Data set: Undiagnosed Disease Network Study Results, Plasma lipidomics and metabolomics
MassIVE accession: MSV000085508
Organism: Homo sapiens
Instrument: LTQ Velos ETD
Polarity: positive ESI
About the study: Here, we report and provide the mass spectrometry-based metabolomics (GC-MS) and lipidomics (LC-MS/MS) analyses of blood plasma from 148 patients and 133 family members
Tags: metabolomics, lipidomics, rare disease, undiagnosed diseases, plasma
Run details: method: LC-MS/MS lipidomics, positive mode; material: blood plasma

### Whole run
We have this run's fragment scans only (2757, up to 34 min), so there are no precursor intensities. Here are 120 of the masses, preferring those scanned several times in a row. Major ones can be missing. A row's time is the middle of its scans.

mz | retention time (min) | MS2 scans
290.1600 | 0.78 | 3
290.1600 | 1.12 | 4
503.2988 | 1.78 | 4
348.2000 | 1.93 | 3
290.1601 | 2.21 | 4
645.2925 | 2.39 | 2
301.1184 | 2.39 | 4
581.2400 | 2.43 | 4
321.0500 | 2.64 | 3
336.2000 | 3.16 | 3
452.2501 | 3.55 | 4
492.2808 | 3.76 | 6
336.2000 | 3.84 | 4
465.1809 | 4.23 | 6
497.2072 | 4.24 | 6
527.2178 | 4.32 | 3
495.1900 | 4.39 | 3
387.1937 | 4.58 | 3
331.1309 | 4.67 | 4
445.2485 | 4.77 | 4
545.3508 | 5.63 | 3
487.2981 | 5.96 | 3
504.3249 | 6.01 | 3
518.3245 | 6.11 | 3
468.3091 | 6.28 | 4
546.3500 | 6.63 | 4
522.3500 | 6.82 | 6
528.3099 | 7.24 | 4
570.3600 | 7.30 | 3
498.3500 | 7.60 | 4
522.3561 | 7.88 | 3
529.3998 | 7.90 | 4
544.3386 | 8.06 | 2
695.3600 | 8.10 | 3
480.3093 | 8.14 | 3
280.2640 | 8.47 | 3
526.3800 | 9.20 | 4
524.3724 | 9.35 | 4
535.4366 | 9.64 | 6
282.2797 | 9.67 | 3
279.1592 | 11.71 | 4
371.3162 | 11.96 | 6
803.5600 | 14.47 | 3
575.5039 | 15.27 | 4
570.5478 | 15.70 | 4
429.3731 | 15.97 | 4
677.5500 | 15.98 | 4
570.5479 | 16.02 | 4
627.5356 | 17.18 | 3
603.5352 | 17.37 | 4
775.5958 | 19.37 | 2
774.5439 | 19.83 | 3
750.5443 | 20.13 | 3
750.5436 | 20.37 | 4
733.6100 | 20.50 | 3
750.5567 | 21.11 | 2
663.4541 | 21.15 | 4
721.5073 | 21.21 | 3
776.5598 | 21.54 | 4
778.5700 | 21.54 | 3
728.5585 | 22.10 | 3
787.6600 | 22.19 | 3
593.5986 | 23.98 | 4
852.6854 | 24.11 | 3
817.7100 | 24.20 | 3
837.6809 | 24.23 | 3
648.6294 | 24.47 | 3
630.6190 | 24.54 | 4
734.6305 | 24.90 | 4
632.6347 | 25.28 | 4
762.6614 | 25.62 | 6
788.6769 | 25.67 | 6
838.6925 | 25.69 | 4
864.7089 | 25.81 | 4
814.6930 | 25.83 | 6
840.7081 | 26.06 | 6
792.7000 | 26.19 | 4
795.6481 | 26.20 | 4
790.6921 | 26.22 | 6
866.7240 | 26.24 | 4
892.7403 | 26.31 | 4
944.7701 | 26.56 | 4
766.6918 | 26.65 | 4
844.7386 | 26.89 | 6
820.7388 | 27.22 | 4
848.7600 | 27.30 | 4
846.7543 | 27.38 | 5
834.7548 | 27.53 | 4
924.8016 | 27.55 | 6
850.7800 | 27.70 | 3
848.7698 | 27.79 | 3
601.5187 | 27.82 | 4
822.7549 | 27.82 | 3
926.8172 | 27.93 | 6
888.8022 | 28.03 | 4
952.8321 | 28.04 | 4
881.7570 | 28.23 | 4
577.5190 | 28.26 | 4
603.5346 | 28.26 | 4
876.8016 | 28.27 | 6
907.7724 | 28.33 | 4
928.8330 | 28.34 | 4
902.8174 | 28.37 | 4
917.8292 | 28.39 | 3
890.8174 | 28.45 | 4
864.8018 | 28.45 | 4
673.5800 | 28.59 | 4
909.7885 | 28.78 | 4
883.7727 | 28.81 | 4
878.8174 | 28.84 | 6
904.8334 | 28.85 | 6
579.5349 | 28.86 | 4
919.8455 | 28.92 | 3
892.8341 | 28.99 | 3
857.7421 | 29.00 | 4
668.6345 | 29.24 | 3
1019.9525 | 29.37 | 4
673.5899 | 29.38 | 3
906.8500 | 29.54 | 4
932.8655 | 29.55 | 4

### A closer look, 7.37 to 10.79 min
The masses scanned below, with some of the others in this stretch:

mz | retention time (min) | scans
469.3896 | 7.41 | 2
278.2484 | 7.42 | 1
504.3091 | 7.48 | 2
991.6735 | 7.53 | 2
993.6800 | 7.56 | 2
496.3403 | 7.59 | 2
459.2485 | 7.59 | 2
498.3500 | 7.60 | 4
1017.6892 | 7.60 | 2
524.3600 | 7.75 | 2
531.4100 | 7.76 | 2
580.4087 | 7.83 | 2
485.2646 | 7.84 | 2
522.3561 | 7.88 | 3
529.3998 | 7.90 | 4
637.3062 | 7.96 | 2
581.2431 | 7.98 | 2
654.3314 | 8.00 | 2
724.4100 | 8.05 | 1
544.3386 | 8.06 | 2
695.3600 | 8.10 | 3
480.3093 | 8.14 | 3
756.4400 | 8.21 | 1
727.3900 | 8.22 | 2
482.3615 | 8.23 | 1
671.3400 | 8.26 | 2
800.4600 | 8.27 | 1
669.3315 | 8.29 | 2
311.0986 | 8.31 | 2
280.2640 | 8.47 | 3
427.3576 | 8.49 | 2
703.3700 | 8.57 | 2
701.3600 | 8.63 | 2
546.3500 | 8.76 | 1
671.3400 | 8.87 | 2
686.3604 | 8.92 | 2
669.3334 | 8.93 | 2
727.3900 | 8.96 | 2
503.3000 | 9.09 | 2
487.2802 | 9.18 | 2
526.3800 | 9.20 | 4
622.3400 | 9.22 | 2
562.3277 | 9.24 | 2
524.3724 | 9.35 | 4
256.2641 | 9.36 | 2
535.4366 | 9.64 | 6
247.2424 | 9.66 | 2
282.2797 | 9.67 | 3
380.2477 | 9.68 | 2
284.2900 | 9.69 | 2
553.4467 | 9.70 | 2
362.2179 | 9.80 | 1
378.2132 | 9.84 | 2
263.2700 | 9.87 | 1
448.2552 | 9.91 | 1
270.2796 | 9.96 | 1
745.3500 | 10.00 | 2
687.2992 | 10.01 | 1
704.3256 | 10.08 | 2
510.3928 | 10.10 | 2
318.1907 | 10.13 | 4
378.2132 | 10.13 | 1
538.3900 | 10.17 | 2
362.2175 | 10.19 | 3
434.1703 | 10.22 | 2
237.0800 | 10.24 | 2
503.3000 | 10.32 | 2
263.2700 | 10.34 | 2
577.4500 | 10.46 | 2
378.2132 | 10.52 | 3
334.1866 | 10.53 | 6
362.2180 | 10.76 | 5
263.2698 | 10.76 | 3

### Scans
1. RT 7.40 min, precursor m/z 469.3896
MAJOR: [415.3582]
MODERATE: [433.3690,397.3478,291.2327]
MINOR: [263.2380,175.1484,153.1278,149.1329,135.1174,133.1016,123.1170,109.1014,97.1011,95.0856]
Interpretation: Ion C28H53O5+, likely [M+H]+ of C28H52O5; structure open.
Assigned peaks:
  433.3690 C28H49O3+ loss of 2 H2O
  415.3582 C28H47O2+ loss of 3 H2O
  397.3478 C28H45O+
  263.2380 C18H31O+
  175.1484 C13H19+
  153.1278 C10H17O+
  149.1329 C11H17+
  135.1174 C10H15+
  133.1016 C10H13+
  123.1170 C9H15+
  109.1014 C8H13+
  97.1011 C7H13+
  95.0856 C7H11+

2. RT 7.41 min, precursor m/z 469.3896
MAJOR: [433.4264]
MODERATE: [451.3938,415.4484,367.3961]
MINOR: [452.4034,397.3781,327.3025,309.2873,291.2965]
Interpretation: Best ion formula, uncertain: C28H53O5+. A better scan would help confirm this. Some main peaks are unassigned, so the spectrum may be mixed.

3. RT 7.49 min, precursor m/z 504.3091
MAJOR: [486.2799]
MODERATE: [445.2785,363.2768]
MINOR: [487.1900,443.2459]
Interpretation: Composition C25H47NO7P+; not identified further. A better scan would help confirm this. Some main peaks are unassigned, so the spectrum may be mixed.

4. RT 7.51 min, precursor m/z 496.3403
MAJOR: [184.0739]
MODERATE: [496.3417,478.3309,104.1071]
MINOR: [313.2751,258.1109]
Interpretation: lysophosphatidylcholine; LPC 16:0; C24H50NO7P; [M+H]+. The spectrum gives chain length, not branching or attachment site.
Assigned peaks:
  496.3417 C24H51NO7P+ precursor
  478.3309 C24H49NO6P+ loss of H2O
  184.0739 C5H15NO4P+
  104.1071 C5H14NO+

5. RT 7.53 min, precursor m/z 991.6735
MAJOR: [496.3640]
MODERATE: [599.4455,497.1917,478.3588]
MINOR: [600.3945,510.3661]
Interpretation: Comes out with scan 4, and the two masses fit one molecule, C24H50NO7P, as [M+H]+ there and [2M+H]+ here. That would make the ion C48H101N2O14P2+.
Assigned peaks:
  510.3661 C25H52NO9+
  496.3640 C28H50NO6+

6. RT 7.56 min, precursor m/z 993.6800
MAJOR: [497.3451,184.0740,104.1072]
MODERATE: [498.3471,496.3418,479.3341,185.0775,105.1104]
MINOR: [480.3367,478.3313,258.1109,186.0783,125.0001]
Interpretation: Best ion formula, uncertain: C48H101N2O14P2+. The selected precursor is its M+2 isotope peak.

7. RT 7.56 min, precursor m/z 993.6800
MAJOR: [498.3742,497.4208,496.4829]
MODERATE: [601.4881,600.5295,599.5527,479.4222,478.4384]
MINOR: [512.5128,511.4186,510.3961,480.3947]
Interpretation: Best ion formula, uncertain: C48H101N2O14P2+. The selected precursor is its M+2 isotope peak.

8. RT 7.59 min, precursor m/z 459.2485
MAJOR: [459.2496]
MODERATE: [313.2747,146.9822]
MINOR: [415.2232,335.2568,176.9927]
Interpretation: Tentatively C=COP(=O)(O)OCC(O)COC(=O)CCCCCCCCCCCCCCC or a related isomer (C21H41O7P, [M+Na]+).
Possible structures for C21H41O7P [M+Na]+ (probability):
  25% C=COP(=O)(O)OCC(O)COC(=O)CCCCCCCCCCCCCCC
  10% CCCCCCCCCCCCCCCC(=O)OCC(O)COP1(=O)OCCO1 (in silico)
  65% something else
Assigned peaks:
  459.2496 C21H41NaO7P+ precursor
  313.2747 C19H37O3+ loss of C2H4NaO4P
  146.9822 C2H5NaO4P+

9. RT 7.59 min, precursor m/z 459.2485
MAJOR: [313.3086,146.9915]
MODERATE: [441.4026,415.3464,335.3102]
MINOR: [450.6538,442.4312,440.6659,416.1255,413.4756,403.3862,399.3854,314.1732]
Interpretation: Best ion formula, uncertain: C21H41NaO7P+. A better scan would help confirm this.

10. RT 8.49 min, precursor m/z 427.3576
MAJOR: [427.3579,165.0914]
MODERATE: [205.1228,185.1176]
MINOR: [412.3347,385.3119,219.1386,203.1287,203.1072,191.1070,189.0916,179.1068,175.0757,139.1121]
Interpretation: Best ion formula, uncertain: C29H47O2+. A better scan would help confirm this.
Possible structures for C29H46O2 [M+H]+ (probability):
  30% CC(C)=CCCC(C)=CCCC(C)CCCC1(C)CCc2c(C)c(O)c(C)c(C)c2O1
  70% something else
Assigned peaks:
  427.3579 C29H47O2+ precursor
  385.3119 C26H41O2+ loss of C3H6
  219.1386 C14H19O2+
  205.1228 C13H17O2+
  203.1072 C13H15O2+
  191.1070 C12H15O2+
  189.0916 C12H13O2+
  179.1068 C11H15O2+
  175.0757 C11H11O2+
  165.0914 C10H13O2+
  139.1121 C9H15O+

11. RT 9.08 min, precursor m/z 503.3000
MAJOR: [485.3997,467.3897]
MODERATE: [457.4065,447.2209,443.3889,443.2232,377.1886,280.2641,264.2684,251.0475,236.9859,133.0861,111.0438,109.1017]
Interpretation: Fragments with one fitting formula: 133.0861 C6H13O3+, 109.1017 C8H13+. Formula: undetermined. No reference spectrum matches.

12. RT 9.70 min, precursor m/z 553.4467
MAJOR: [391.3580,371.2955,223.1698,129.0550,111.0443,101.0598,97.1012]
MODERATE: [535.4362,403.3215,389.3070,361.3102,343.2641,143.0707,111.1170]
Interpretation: Best ion formula, uncertain: C33H61O6+.
Assigned peaks:
  535.4362 C33H59O5+ loss of H2O
  391.3580 C26H47O2+ loss of C7H14O4
  361.3102 C24H41O2+ loss of C9H20O4
  223.1698 C14H23O2+
  143.0707 C7H11O3+
  129.0550 C6H9O3+
  111.1170 C8H15+
  111.0443 C6H7O2+
  101.0598 C5H9O2+
  97.1012 C7H13+

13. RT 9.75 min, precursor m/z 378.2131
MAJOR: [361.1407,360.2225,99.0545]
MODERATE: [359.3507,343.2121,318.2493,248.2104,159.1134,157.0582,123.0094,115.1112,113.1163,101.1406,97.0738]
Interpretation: Best ion formula, uncertain: C17H32NO8+. A better scan would help confirm this. Some main peaks are unassigned, so the spectrum may be mixed.

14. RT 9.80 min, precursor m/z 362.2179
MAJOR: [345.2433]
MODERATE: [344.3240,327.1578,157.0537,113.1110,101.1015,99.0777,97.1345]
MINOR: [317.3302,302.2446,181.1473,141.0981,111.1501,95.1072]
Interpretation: Composition C17H32NO7+; not identified further. A better scan would help confirm this. Some main peaks are unassigned, so the spectrum may be mixed.

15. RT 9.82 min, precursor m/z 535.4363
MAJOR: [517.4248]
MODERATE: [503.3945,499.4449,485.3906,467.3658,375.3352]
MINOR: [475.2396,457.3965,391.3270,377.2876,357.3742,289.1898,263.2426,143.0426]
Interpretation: Best ion formula, uncertain: C33H59O5+.
Possible structures for C33H58O5 [M+H]+ (probability):
  15% CCCCCCCCC(O)C(CCCCCCCCCCCCCCCc1cc(O)cc(O)c1)OC(C)=O
  3% COC(C)(C)CCCC(C)(O)C1CCC2(C)C1C(O)CC1C3(C)CCC(OC(C)=O)C(C)(C)C3CCC12C
  82% something else
Assigned peaks:
  517.4248 C33H57O4+ loss of H2O
  357.3742 C23H49O2+ loss of C10H10O3

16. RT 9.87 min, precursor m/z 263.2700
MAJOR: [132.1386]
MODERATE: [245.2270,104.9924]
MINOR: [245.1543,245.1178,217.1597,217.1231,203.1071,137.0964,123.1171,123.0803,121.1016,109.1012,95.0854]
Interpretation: Best ion formula, uncertain: C14H35N2O2+.
Assigned peaks:
  132.1386 C7H18NO+ loss of C7H17NO

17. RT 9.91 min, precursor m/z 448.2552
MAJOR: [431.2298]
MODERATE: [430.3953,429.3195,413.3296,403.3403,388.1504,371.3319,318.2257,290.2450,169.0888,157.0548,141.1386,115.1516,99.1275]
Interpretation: Precursor loses NH3 to 431.2298. Fragments with one fitting formula: 141.1386 C8H17N2+. Formula: undetermined. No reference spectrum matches.

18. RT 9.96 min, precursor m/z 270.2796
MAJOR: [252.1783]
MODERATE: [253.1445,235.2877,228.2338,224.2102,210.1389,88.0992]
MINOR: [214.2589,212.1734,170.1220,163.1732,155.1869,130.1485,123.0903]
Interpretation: Best ion formula, uncertain: C17H36NO+. Some main peaks are unassigned, so the spectrum may be mixed.

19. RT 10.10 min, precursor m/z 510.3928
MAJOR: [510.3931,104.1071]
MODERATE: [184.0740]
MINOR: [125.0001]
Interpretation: Probably LPC O-18:0, C26H56NO6P, as [M+H]+.
Assigned peaks:
  510.3931 C26H57NO6P+ precursor
  184.0740 C5H15NO4P+
  104.1071 C5H14NO+

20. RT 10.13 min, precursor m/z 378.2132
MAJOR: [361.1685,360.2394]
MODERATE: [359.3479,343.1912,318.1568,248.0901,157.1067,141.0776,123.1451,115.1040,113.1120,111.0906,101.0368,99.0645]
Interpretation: Best ion formula, uncertain: C17H32NO8+. A better scan would help confirm this. Some main peaks are unassigned, so the spectrum may be mixed.

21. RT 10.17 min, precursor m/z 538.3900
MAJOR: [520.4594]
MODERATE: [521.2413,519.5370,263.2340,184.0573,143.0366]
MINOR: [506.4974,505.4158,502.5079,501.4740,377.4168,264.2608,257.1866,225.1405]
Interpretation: Best ion formula, uncertain: C27H57NO7P+. A better scan would help confirm this. Some main peaks are unassigned, so the spectrum may be mixed.

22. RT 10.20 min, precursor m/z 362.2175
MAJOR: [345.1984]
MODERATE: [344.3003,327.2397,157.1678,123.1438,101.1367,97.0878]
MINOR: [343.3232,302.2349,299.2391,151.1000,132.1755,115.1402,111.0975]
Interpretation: Composition C17H32NO7+; not identified further. A better scan would help confirm this. Some main peaks are unassigned, so the spectrum may be mixed.

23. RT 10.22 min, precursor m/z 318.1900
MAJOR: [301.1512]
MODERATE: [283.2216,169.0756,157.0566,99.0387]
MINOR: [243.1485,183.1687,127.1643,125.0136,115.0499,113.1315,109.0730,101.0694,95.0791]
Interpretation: Composition C15H28NO6+; not identified further. A better scan would help confirm this.

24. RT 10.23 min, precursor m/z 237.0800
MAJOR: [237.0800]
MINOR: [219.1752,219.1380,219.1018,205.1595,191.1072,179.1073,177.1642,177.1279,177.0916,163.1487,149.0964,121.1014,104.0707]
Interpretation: Fragments with one fitting formula: 149.0964 C10H13O+, 121.1014 C9H13+. Formula: undetermined. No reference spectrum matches.

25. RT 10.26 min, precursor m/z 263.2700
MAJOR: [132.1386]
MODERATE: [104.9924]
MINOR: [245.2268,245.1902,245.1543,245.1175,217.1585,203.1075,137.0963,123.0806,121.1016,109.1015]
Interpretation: Best ion formula, uncertain: C14H35N2O2+.
Assigned peaks:
  132.1386 C7H18NO+ loss of C7H17NO

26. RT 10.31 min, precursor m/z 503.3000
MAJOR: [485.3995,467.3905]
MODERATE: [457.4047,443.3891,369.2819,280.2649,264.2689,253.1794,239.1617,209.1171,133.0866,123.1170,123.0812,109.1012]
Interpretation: Fragments with one fitting formula: 133.0866 C6H13O3+, 123.1170 C9H15+, 123.0812 C8H11O+, 109.1012 C8H13+. Formula: undetermined. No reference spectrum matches.

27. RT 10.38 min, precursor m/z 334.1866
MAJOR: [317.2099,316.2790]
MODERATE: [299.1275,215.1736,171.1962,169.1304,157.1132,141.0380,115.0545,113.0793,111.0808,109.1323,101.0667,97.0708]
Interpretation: Fragments with one fitting formula: 115.0545 C9H7+, 111.0808 C7H11O+. Formula: undetermined. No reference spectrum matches.

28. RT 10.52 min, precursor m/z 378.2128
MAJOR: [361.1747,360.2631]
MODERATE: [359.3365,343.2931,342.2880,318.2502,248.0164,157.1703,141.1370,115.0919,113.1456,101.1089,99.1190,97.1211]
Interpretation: Fragments with one fitting formula: 157.1703 C9H21N2+. Formula: undetermined. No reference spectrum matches.

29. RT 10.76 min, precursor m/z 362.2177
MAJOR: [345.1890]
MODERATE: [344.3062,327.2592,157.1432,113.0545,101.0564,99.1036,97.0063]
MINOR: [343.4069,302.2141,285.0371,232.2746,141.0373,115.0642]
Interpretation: Composition C17H32NO7+; not identified further. A better scan would help confirm this.

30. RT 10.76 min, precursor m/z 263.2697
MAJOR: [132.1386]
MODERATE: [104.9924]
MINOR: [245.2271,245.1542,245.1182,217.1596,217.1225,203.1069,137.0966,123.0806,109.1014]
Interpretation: Best ion formula, uncertain: C14H35N2O2+.
Assigned peaks:
  132.1386 C7H18NO+ loss of C7H17NO

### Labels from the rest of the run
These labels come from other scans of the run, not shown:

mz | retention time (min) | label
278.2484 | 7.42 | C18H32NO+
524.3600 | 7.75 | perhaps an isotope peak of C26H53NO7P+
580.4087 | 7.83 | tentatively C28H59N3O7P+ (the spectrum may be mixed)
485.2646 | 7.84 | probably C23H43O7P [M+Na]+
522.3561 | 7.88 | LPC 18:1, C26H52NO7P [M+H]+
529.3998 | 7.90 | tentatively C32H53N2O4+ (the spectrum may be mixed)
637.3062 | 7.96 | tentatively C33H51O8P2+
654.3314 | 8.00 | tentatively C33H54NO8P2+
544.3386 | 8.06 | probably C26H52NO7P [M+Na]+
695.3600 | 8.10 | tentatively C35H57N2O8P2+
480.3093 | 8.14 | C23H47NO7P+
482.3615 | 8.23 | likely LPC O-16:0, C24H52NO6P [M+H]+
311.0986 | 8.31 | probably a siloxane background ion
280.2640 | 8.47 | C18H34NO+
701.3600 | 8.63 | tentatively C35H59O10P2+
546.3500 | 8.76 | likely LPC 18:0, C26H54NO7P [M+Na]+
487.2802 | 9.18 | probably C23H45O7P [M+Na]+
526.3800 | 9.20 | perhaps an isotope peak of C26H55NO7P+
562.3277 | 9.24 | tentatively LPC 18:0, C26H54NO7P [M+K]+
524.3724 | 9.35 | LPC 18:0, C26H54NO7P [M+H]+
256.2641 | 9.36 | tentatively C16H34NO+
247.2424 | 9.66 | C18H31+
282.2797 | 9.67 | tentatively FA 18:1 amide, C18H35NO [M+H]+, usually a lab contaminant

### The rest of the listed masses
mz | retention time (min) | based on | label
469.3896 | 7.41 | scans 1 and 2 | probably C28H52O5 [M+H]+
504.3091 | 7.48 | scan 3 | probably C25H47NO7P+ (the spectrum may be mixed)
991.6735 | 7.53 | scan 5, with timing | probably [2M+H]+ of the molecule that gives 496.3403 (LPC 16:0)
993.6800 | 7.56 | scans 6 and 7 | perhaps an isotope peak of C48H101N2O14P2+
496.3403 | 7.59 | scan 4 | LPC 16:0, C24H50NO7P [M+H]+
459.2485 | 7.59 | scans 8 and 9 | tentatively C=COP(=O)(O)OCC(O)COC(=O)CCCCCCCCCCCCCCC or an isomer, C21H41O7P [M+Na]+
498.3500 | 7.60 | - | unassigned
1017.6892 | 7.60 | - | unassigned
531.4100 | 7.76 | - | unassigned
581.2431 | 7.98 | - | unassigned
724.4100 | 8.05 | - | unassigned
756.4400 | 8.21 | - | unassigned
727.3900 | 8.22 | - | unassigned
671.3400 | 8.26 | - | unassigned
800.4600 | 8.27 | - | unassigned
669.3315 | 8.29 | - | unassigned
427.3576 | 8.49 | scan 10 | tentatively C29H47O2+
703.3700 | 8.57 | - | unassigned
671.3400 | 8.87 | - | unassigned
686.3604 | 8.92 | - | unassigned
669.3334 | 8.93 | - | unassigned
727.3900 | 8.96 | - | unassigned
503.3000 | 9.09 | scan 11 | unassigned
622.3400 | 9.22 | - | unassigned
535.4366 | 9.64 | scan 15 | tentatively C33H59O5+
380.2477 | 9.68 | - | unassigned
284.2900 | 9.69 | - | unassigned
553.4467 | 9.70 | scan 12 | tentatively C33H61O6+
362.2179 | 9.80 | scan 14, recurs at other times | probably C17H32NO7+ (the spectrum may be mixed) (perhaps background, or a peak's tail)
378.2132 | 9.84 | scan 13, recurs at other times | tentatively C17H32NO8+ (the spectrum may be mixed) (perhaps background, or a peak's tail)
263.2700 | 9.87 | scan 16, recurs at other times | tentatively C14H35N2O2+ (perhaps background, or a peak's tail)
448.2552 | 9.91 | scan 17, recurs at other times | unassigned (perhaps background, or a peak's tail)
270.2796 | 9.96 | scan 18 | tentatively C17H36NO+ (the spectrum may be mixed)
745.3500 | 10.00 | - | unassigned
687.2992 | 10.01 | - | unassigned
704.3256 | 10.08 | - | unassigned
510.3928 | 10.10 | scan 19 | likely LPC O-18:0, C26H56NO6P [M+H]+
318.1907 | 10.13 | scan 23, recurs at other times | probably C15H28NO6+ (perhaps background, or a peak's tail)
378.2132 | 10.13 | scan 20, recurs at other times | tentatively C17H32NO8+ (the spectrum may be mixed) (perhaps background, or a peak's tail)
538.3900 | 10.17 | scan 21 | tentatively C27H57NO7P+ (the spectrum may be mixed)
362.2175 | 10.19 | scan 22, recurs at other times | probably C17H32NO7+ (the spectrum may be mixed) (perhaps background, or a peak's tail)
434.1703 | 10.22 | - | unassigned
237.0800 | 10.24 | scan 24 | unassigned
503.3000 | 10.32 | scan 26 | unassigned
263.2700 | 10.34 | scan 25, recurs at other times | tentatively C14H35N2O2+ (perhaps background, or a peak's tail)
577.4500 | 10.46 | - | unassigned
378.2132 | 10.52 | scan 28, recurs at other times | unassigned (perhaps background, or a peak's tail)
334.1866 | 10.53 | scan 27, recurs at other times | unassigned (perhaps background, or a peak's tail)
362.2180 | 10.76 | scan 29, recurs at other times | probably C17H32NO7+ (perhaps background, or a peak's tail)
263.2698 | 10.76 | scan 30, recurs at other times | tentatively C14H35N2O2+ (perhaps background, or a peak's tail)

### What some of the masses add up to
- At 7.59 min, 2 masses probably come from one molecule, LPC 16:0 (C24H50NO7P): 496.3403 [M+H]+ and 991.6735 [2M+H]+.